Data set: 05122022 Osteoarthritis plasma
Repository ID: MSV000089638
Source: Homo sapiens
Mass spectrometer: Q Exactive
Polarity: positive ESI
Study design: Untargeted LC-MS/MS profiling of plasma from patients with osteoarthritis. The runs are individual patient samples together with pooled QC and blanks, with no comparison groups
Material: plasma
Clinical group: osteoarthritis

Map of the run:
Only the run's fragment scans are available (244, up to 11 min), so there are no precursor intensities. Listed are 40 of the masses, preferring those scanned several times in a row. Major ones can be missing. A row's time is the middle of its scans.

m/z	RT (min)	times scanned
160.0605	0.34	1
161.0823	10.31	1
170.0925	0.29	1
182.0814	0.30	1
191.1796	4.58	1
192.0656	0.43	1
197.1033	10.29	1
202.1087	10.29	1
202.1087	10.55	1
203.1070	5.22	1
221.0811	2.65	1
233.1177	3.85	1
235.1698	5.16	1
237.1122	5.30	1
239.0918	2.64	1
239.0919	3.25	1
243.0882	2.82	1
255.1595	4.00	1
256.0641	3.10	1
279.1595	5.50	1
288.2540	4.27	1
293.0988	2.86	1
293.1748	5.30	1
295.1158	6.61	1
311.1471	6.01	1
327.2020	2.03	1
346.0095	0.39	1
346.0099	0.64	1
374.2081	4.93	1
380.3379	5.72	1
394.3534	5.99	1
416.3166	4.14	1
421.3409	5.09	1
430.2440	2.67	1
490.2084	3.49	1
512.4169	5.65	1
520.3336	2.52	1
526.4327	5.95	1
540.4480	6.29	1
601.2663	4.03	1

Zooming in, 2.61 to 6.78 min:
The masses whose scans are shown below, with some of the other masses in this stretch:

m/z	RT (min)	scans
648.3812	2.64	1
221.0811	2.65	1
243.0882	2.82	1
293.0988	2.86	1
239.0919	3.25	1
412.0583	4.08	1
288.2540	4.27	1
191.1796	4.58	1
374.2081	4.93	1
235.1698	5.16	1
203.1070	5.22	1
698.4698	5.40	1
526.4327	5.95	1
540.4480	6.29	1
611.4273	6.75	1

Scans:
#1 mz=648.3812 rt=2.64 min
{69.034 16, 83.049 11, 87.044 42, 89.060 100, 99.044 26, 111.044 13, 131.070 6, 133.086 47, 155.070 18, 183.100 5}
C28H58NO15+; most likely C28H54O15 as [M+NH4]+. No structure assigned. Estimated probability 0.81.
Peak assignments:
69.034 C4H5O+
83.049 C5H7O+
87.044 C4H7O2+
89.060 C4H9O2+
99.044 C5H7O2+
111.044 C6H7O2+
131.070 C6H11O3+
133.086 C6H13O3+
155.070 C8H11O3+

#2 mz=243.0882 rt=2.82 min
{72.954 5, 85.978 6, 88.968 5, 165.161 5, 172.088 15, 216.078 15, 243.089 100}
Tentatively lumichrome, Cc1cc2nc3[nH]c(=O)[nH]c(=O)c3nc2cc1C (C12H10N4O2, [M+H]+). Estimated probability 0.55.
Candidates for C12H10N4O2 [M+H]+, with the chance of each:
lumichrome, Cc1cc2nc3[nH]c(=O)[nH]c(=O)c3nc2cc1C 55%
9,10-dimethylbenzo[g]pteridine-2,4-dione, Cc1cccc2nc3c(=O)[nH]c(=O)nc-3n(C)c12 6%
Cc1cc(C)c2nc3c(=O)[nH][nH]c(=O)c3nc2c1 4%
something else 35%
Peak assignments:
172.088 C10H10N3+ loss of C2HNO2
216.078 C11H10N3O2+ loss of HCN
243.089 C12H11N4O2+ precursor

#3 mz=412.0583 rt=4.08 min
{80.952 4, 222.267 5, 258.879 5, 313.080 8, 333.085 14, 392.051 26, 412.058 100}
[M+H]+ of C17H12F3N3O4S; a weak lead is Carboxylic acid celecoxib, NS(=O)(=O)c1ccc(-n2nc(C(F)(F)F)cc2-c2ccc(C(=O)O)cc2)cc1 or something close to it. Estimated probability 0.51.
Candidates for C17H12F3N3O4S [M+H]+, with the chance of each:
Carboxylic acid celecoxib, NS(=O)(=O)c1ccc(-n2nc(C(F)(F)F)cc2-c2ccc(C(=O)O)cc2)cc1 21%
something else 79%
Peak assignments:
313.080 C14H12F3N2O3+ loss of C3HNOS
333.085 C17H12F3N2O2+ loss of HNO2S
392.051 C17H12F2N3O4S+ loss of HF
412.058 C17H13F3N3O4S+ precursor

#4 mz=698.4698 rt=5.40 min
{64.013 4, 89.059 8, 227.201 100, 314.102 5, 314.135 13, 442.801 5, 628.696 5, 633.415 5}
Small ions: 89.059 C4H9O2+. Tentative formulas, best first: C34H68NO13+ 0.38.

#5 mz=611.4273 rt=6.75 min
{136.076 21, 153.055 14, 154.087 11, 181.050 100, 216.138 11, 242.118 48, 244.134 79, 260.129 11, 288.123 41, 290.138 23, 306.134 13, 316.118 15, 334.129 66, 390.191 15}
Small ions: 154.087 C8H12NO2+, 153.055 C8H9O3+, 136.076 C8H10NO+. Commonly read as 136.076 (tyrosine immonium), though other structures fit.

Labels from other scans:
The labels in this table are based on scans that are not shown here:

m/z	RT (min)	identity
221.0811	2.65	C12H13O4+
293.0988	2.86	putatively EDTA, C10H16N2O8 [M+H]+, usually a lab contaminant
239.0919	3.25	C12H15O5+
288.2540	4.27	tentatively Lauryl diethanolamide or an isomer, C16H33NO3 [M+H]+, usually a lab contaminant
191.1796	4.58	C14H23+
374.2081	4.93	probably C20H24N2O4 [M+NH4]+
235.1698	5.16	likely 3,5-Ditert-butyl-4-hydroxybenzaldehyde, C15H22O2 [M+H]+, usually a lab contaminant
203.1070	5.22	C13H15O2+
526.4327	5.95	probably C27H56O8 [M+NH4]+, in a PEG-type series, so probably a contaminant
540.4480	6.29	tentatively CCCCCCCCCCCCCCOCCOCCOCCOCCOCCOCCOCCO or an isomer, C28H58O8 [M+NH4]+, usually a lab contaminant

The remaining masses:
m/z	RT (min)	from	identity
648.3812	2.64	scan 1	probably C28H54O15 [M+NH4]+
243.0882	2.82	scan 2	tentatively lumichrome, C12H10N4O2 [M+H]+
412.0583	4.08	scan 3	tentatively Carboxylic acid celecoxib or an isomer, C17H12F3N3O4S [M+H]+
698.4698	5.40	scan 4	unlabelled
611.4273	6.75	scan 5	unlabelled